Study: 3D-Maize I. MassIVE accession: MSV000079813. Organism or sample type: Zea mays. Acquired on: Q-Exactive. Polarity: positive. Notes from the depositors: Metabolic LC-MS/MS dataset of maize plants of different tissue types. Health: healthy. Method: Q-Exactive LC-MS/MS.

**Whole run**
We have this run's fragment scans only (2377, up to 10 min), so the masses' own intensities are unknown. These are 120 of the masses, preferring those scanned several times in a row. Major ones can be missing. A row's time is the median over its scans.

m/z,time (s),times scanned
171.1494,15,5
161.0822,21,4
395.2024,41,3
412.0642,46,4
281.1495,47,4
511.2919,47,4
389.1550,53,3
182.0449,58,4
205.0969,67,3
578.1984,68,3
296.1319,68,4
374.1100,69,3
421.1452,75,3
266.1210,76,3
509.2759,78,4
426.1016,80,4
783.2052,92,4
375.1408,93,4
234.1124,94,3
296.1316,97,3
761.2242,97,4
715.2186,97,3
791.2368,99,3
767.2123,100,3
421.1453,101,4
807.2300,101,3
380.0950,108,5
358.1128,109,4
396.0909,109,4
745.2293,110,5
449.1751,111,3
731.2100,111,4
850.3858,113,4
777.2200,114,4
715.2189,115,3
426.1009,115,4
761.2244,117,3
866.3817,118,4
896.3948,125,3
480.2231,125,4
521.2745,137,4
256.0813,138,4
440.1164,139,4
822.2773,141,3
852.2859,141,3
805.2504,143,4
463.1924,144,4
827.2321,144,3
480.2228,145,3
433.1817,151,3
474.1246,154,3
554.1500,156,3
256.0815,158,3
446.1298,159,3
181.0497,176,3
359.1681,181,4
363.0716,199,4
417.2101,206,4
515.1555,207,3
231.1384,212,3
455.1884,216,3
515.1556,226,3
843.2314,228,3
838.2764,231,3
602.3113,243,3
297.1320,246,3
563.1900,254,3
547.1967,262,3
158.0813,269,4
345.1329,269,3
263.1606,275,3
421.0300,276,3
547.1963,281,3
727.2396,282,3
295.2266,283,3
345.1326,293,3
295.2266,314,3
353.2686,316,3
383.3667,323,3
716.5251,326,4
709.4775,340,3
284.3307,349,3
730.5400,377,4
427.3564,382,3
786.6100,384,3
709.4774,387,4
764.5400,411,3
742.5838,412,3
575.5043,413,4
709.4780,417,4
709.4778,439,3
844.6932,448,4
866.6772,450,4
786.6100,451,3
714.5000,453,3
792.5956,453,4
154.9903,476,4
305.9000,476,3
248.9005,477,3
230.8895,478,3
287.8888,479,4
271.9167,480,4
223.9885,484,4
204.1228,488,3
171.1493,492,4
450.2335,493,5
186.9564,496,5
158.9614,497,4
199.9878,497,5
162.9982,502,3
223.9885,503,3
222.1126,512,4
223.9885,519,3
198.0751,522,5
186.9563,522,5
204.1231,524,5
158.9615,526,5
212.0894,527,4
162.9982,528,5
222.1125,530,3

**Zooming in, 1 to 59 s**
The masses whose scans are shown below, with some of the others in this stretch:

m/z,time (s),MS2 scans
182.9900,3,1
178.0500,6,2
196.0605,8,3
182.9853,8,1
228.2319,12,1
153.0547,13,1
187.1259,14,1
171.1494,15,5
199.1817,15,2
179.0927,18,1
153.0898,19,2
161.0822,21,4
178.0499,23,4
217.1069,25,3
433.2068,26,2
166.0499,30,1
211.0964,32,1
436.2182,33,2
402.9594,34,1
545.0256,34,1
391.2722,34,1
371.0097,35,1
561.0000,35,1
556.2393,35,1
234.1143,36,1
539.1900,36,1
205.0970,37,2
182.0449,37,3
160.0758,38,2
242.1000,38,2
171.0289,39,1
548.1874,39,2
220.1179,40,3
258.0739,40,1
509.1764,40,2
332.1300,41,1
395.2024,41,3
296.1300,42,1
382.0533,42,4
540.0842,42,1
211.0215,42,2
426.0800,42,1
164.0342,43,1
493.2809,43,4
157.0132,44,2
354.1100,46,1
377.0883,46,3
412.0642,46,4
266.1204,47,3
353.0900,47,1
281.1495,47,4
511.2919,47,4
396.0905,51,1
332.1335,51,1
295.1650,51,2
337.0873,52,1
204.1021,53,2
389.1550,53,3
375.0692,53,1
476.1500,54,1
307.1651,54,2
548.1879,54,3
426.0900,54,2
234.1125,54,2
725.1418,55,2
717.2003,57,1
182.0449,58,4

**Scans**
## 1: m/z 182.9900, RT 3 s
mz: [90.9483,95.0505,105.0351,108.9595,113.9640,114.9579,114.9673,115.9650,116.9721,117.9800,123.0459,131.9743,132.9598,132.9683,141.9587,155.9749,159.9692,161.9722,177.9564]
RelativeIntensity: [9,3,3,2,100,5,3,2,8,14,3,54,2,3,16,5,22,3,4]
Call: Reads as inorganic or metal-containing ion.

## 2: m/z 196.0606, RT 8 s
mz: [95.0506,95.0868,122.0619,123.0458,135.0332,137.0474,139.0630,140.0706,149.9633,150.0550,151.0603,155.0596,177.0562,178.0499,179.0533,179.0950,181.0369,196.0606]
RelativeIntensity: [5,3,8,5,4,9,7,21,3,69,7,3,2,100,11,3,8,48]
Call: [M+H]+ of C9H9NO4; best candidate, uncertain: 2-Hydroxy-7-methoxy-2H-1,4-benzoxazin-3(4H)-one, COc1ccc2c(c1)OC(O)C(=O)N2.
Fragment ions:
- m/z 196.0606 C9H10NO4+ precursor
- m/z 178.0499 C9H8NO3+ loss of H2O
- m/z 150.0550 C8H8NO2+ loss of CH2O2
- m/z 140.0706 C7H10NO2+ loss of C2O2
Ranked candidates for C9H9NO4 [M+H]+:
- 2-Hydroxy-7-methoxy-2H-1,4-benzoxazin-3(4H)-one, COc1ccc2c(c1)OC(O)C(=O)N2, p=0.54
- not listed, p=0.46

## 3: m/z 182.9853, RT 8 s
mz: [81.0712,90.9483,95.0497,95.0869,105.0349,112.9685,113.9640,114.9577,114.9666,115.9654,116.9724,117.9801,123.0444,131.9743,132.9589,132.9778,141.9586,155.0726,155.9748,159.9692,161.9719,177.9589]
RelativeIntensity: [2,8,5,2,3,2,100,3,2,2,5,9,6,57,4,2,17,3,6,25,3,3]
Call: Reads as inorganic or metal-containing ion.

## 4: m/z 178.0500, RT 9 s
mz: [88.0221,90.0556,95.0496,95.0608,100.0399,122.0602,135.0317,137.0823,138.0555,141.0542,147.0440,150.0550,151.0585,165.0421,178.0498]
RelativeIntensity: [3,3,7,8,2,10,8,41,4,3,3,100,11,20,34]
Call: C9H8NO3+; most likely C9H7NO3 as [M+H]+. No structure assigned.
Fragment ions:
- m/z 178.0498 C9H8NO3+ precursor
- m/z 165.0421 C8H7NO3+•
- m/z 150.0550 C8H8NO2+ loss of CO
- m/z 122.0602 C7H8NO+ loss of C2O2
- m/z 95.0496 C6H7O+ loss of C3HNO2
Ranked candidates for C9H7NO3 [M+H]+:
- 5-Methoxyisatin, COc1ccc2c(c1)C(=O)C(=O)N2, p=0.18
- not listed, p=0.82

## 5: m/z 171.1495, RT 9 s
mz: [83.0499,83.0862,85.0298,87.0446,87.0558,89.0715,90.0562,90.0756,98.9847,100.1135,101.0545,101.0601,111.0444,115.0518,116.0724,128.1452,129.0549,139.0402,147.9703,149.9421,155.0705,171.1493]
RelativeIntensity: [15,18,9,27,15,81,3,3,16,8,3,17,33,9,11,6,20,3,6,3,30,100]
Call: Tentative composition C9H19N2O+.

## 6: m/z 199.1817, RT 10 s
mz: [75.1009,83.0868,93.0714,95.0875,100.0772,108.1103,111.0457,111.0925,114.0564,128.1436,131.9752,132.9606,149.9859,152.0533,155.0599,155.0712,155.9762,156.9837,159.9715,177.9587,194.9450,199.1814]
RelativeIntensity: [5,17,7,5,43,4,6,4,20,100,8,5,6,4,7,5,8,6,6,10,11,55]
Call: Tentative composition C11H23N2O+. The call may need more than this one scan.
Fragment ions:
- m/z 199.1814 C11H23N2O+ precursor
- m/z 128.1436 C8H18N+ loss of C3H5NO
- m/z 111.0925 C6H11N2+ loss of C5H12O
Ranked candidates for C11H22N2O [M+H]+:
- 3-cyclohexyl-1,1-diethylurea, CCN(CC)C(=O)NC1CCCCC1, p=0.13
- not listed, p=0.87

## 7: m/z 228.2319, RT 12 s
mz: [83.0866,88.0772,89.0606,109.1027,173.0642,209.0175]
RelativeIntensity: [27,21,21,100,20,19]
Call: Fragments with one fitting formula: 83.0866 C6H11+.

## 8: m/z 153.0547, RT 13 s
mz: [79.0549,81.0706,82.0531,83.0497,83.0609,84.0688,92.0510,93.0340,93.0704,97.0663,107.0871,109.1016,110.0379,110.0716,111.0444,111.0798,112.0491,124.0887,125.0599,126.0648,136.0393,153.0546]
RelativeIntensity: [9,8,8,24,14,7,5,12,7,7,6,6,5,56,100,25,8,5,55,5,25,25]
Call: C8H9O3+; most likely C8H8O3 as [M+H]+. No structure assigned.
Fragment ions:
- m/z 153.0546 C8H9O3+ precursor
- m/z 125.0599 C7H9O2+ loss of CO
- m/z 111.0444 C6H7O2+ loss of C2H2O
- m/z 93.0340 C6H5O+ loss of C2H4O2
- m/z 83.0497 C5H7O+ loss of C3H2O2
- m/z 81.0706 C6H9+ loss of C2O3
- m/z 79.0549 C6H7+ loss of C2H2O3
Ranked candidates for C8H8O3 [M+H]+:
- Vanillin, COc1cc(C=O)ccc1O, p=0.23
- not listed, p=0.77

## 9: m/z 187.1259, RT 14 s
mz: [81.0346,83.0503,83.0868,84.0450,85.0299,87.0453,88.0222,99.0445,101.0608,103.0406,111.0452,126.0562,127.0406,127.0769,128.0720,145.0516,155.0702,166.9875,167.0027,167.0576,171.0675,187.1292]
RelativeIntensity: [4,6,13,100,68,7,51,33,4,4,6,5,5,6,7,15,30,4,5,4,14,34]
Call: No confident match or formula.

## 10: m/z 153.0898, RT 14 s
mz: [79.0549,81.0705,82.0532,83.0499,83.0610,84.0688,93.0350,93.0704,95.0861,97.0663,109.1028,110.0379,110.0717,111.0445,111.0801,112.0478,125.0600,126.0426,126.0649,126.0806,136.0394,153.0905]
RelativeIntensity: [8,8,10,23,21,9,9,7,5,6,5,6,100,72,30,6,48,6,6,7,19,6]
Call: Mass differences fit C2H4 to 125.0600, C2H2O to 111.0801. Fragments with one fitting formula: 111.0445 C6H7O2+, 95.0861 C7H11+, 93.0704 C7H9+, 83.0610 C4H7N2+, 83.0499 C5H7O+, 81.0705 C6H9+, 79.0549 C6H7+.

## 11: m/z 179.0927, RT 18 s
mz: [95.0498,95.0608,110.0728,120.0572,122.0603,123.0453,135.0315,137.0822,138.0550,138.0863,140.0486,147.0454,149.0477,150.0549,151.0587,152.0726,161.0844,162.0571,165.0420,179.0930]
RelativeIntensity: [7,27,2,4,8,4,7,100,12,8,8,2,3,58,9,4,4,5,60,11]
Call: Tentative composition C8H11N4O+.
Fragment ions:
- m/z 179.0930 C8H11N4O+ precursor
- m/z 150.0549 C6H6N4O+•
- m/z 137.0822 C6H9N4+ loss of C2H2O
- m/z 135.0315 C5H3N4O+ loss of C3H8
- m/z 122.0603 C7H8NO+ loss of CH3N3
- m/z 95.0608 C5H7N2+ loss of C3H4N2O
- m/z 95.0498 C6H7O+ loss of C2H4N4

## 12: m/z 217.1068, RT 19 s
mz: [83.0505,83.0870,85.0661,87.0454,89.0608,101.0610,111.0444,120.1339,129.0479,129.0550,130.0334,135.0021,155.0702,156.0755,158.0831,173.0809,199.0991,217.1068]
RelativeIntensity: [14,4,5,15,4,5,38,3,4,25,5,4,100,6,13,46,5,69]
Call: Tentative composition C9H14N4NaO+. This scan alone may not settle the call.

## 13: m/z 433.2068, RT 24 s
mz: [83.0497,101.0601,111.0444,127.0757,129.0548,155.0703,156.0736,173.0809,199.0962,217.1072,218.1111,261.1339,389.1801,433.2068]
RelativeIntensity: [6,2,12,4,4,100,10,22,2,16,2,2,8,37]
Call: [M+H]+ of C20H32O10; best candidate, uncertain: 1,4,7,14,17,20-hexaoxacyclohexacosane-8,13,21,26-tetrone, O=C1CCCCC(=O)OCCOCCOC(=O)CCCCC(=O)OCCOCCO1. Class: Carboxylic acids and derivatives.
Fragment ions:
- m/z 433.2068 C20H33O10+ precursor
- m/z 389.1801 C18H29O9+ loss of C2H4O
- m/z 217.1072 C10H17O5+
- m/z 173.0809 C8H13O4+
- m/z 155.0703 C8H11O3+
- m/z 129.0548 C6H9O3+
- m/z 127.0757 C7H11O2+
- m/z 111.0444 C6H7O2+
- m/z 83.0497 C5H7O+
Ranked candidates for C20H32O10 [M+H]+:
- 1,4,7,14,17,20-hexaoxacyclohexacosane-8,13,21,26-tetrone, O=C1CCCCC(=O)OCCOCCOC(=O)CCCCC(=O)OCCOCCO1, p=0.67
- not listed, p=0.33

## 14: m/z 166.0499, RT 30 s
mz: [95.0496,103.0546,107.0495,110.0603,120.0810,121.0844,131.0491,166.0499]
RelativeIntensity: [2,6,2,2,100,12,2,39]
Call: Tentative composition C8H8NO3+. This scan alone may not settle the call. Much of the strong signal is not assigned to this ion.

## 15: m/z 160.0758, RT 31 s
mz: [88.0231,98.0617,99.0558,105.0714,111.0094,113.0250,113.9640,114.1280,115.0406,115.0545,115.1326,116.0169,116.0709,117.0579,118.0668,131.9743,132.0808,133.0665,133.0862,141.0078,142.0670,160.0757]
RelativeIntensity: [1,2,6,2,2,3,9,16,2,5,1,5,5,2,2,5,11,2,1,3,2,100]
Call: C10H10NO+; most likely C10H9NO as [M+H]+. No structure assigned.

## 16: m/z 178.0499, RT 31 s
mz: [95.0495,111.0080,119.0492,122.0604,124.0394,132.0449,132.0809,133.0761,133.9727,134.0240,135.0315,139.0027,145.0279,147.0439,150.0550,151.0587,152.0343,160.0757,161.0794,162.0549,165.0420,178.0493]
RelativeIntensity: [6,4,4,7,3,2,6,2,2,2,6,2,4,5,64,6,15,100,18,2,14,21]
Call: C9H8NO3+; most likely C9H7NO3 as [M+H]+. No structure assigned.

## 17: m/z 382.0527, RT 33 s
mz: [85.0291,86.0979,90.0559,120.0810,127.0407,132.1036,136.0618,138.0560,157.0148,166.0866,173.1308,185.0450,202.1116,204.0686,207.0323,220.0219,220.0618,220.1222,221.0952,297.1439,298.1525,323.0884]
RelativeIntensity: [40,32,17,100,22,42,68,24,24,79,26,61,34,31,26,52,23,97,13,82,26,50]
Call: Reads as metal adduct ion.

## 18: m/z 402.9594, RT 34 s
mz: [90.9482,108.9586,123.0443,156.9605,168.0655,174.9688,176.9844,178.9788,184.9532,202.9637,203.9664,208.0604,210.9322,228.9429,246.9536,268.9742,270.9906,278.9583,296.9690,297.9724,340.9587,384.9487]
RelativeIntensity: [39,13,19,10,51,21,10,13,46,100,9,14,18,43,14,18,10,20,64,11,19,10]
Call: Reads as inorganic or metal-containing ion.

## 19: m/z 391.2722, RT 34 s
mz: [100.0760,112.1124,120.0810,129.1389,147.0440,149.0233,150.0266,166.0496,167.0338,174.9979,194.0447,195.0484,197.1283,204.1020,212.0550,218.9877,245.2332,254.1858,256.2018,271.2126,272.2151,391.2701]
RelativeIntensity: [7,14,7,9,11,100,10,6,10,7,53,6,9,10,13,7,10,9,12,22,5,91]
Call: Fragments with one fitting formula: 129.1389 C7H17N2+, 120.0810 C8H10N+, 112.1124 C7H14N+, 100.0760 C5H10NO+. Tentative formulas, best first: C21H35N4O3+ 0.28.

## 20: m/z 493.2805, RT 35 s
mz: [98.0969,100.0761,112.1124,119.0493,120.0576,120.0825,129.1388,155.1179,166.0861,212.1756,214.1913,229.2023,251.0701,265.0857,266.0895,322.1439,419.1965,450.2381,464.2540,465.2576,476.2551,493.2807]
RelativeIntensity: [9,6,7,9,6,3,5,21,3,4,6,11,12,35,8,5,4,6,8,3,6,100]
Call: C28H37N4O4+; most likely C28H36N4O4 as [M+H]+. No structure assigned.
Fragment ions:
- m/z 493.2807 C28H37N4O4+ precursor
- m/z 476.2551 C28H34N3O4+ loss of NH3
- m/z 464.2540 C27H34N3O4+ loss of CH3N
- m/z 450.2381 C26H32N3O4+ loss of C2H5N
- m/z 419.1965 C25H27N2O4+ loss of C3H10N2
- m/z 322.1439 C20H20NO3+
- m/z 265.0857 C17H13O3+
- m/z 251.0701 C16H11O3+
- m/z 229.2023 C11H25N4O+
- m/z 214.1913 C11H24N3O+
- m/z 212.1756 C11H22N3O+
- m/z 166.0861 C9H12NO2+
- m/z 155.1179 C8H15N2O+
- m/z 129.1388 C7H17N2+
- m/z 120.0576 C8H8O+•
- m/z 119.0493 C8H7O+
- m/z 112.1124 C7H14N+
- m/z 100.0761 C5H10NO+
- m/z 98.0969 C6H12N+
Ranked candidates for C28H36N4O4 [M+H]+:
- O=C1C2c3cc(ccc3OC2c2ccc(O)cc2)C2CC(O)=NCCCN1CCCCNCCCN2, p=0.27
- O=C1CC2NCCCNCCCCN(CCCN1)C(=O)C=Cc1ccc(O)c(c1)Oc1ccc2cc1, p=0.15
- O=C1CC2NCCCNCCCCN(CCCN1)C(=O)C1c3c(cccc32)OC1c1ccc(O)cc1, p=0.14
- not listed, p=0.44

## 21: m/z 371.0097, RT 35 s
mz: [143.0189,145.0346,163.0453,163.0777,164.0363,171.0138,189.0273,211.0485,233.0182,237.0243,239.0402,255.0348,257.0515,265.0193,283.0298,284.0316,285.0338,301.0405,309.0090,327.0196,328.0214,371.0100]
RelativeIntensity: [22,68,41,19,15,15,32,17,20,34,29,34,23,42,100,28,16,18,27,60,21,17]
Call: Mass differences fit CO2 to 327.0196.

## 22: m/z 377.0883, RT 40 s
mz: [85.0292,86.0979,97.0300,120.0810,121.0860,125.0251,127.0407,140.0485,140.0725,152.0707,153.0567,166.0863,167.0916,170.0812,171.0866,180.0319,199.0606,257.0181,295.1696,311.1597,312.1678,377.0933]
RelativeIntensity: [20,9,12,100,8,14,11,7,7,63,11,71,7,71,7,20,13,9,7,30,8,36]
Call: Fragments with one fitting formula: 120.0810 C8H10N+, 85.0292 C4H5O2+.

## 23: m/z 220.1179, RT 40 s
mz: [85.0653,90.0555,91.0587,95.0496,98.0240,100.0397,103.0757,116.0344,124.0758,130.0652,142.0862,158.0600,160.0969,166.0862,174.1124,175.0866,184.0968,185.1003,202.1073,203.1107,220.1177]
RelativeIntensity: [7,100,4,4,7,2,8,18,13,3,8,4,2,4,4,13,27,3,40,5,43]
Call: pantothenic acid, C9H17NO5, [M+H]+, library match (level 2). SMILES CC(C)(CO)C(O)C(=O)NCCC(=O)O. Compound class: Organic oxygen compounds / Organooxygen compounds.
Fragment ions:
- m/z 220.1177 C9H18NO5+ precursor
- m/z 202.1073 C9H16NO4+ loss of H2O
- m/z 184.0968 C9H14NO3+ loss of 2 H2O
- m/z 174.1124 C8H16NO3+ loss of CH2O2
- m/z 166.0862 C9H12NO2+ loss of 3 H2O
- m/z 160.0969 C7H14NO3+ loss of C2H4O2
- m/z 142.0862 C7H12NO2+ loss of C2H6O3
- m/z 124.0758 C7H10NO+
- m/z 116.0344 C4H6NO3+
- m/z 103.0757 C5H11O2+
- m/z 100.0397 C4H6NO2+
- m/z 98.0240 C4H4NO2+
- m/z 95.0496 C6H7O+
- m/z 90.0555 C3H8NO2+
- m/z 85.0653 C5H9O+

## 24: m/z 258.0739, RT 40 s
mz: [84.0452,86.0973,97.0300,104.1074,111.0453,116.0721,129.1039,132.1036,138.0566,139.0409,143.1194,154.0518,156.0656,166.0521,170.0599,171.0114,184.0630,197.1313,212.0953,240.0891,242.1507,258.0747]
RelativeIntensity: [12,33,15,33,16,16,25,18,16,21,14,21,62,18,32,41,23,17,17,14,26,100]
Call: Elutes with scan 23, and together they fit one molecule, C9H17NO5, as [M+H]+ there and [M+K]+ here. The ion is then C9H17KNO5+.

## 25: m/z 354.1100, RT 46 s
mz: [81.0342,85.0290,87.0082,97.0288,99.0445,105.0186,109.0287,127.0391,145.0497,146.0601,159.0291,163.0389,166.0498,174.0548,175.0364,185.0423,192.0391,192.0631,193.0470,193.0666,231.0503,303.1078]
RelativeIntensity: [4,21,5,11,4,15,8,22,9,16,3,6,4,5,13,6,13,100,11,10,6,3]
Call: Fragments with one fitting formula: 109.0287 C6H5O2+, 105.0186 C3H5O4+, 97.0288 C5H5O2+, 85.0290 C4H5O2+.

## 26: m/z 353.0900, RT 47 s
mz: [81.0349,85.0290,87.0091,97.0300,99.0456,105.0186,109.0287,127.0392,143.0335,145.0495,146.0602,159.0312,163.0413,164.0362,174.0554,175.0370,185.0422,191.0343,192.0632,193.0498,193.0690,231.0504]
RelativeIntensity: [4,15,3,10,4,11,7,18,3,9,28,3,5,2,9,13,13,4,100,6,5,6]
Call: Fragments with one fitting formula: 109.0287 C6H5O2+, 105.0186 C3H5O4+, 85.0290 C4H5O2+.

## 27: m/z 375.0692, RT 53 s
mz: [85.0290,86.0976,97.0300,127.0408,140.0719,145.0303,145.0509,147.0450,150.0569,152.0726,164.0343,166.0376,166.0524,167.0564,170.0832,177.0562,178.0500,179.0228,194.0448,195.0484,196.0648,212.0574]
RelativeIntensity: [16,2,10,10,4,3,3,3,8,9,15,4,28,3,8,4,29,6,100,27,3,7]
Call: Tentative composition C16H16NaO9+. This ion alone may not settle the call. Much of the strong signal is not assigned to this ion.

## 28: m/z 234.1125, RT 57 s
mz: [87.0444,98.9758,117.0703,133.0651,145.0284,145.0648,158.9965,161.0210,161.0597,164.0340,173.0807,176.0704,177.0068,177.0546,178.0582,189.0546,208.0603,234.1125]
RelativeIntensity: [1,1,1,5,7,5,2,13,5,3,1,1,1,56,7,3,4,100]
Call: Composition C13H16NO3+; not identified further.
Fragment ions:
- m/z 234.1125 C13H16NO3+ precursor
- m/z 189.0546 C11H9O3+ loss of C2H7N
- m/z 177.0546 C10H9O3+ loss of C3H7N
- m/z 164.0340 C8H6NO3+ loss of C5H10
- m/z 161.0597 C10H9O2+ loss of C3H7NO
- m/z 145.0648 C10H9O+ loss of C3H7NO2
- m/z 145.0284 C9H5O2+ loss of C4H11NO
- m/z 133.0651 C9H9O+

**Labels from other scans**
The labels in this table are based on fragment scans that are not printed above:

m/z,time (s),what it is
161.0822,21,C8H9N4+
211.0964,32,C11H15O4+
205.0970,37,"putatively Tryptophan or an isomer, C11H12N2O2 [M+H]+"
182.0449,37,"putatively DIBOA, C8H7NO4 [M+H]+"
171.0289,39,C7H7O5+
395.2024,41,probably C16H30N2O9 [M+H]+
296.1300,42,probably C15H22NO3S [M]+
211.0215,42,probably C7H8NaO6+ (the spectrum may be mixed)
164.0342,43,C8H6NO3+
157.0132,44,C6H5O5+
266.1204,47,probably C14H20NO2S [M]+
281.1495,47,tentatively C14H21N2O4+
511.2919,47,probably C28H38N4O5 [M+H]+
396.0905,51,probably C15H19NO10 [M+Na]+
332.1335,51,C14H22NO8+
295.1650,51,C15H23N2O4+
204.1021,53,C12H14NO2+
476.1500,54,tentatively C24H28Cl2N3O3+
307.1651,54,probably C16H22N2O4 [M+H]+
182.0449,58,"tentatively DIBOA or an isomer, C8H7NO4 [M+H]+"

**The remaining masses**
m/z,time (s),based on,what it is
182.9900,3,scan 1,probably an inorganic or metal-containing ion
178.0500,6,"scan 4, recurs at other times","probably C9H7NO3 [M+H]+ (perhaps background, or a peak's tail)"
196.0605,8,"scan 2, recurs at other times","tentatively 2-Hydroxy-7-methoxy-2H-1,4-benzoxazin-3(4H)-one, C9H9NO4 [M+H]+ (perhaps background, or a peak's tail)"
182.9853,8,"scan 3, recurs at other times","probably an inorganic or metal-containing ion (perhaps background, or a peak's tail)"
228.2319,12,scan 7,unlabelled
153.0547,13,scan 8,probably C8H8O3 [M+H]+
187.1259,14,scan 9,unlabelled
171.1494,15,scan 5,tentatively C9H19N2O+
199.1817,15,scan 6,tentatively C11H23N2O+
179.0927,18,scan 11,tentatively C8H11N4O+
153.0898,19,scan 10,unlabelled
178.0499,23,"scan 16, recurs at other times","probably C9H7NO3 [M+H]+ (perhaps background, or a peak's tail)"
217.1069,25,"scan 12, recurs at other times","tentatively C9H14N4NaO+ (perhaps background, or a peak's tail)"
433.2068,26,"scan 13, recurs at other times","tentatively 1,4,7,14,17,20-hexaoxacyclohexacosane-8,13,21,26-tetrone, C20H32O10 [M+H]+, usually a lab contaminant (perhaps background, or a peak's tail)"
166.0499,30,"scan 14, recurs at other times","tentatively C8H8NO3+ (the spectrum may be mixed) (perhaps background, or a peak's tail)"
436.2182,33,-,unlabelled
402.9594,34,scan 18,probably an inorganic or metal-containing ion
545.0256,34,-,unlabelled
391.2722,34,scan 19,unlabelled
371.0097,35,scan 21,unlabelled
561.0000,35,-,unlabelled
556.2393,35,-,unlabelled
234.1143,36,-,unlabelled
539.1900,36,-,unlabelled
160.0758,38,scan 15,probably C10H9NO [M+H]+
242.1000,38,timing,probably [M+Na]+ of the molecule that gives 220.1179 (putatively pantothenic acid)
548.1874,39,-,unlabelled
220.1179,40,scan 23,"putatively pantothenic acid, C9H17NO5 [M+H]+"
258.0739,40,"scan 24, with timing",probably [M+K]+ of the molecule that gives 220.1179 (putatively pantothenic acid)
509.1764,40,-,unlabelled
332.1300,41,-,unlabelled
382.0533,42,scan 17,probably a metal adduct ion
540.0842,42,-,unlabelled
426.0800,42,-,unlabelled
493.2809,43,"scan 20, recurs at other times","probably C28H36N4O4 [M+H]+ (perhaps background, or a peak's tail)"
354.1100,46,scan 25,unlabelled
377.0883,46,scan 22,unlabelled
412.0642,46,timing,probably [M+K]+ of the molecule that gives 396.0905 (C15H19NO10)
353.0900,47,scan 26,unlabelled
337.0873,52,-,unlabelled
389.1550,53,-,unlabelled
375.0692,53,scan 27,tentatively C16H16NaO9+ (the spectrum may be mixed)
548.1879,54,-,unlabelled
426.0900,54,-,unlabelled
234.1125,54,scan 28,C13H16NO3+
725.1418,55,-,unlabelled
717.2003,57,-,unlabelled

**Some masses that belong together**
- At 40 s, 3 masses probably come from one molecule, putatively pantothenic acid (C9H17NO5): 220.1179 [M+H]+, 242.1000 [M+Na]+ and 258.0739 [M+K]+.
- At 51 s, 2 masses probably come from one molecule, C15H19NO10: 396.0905 [M+Na]+ and 412.0642 [M+K]+.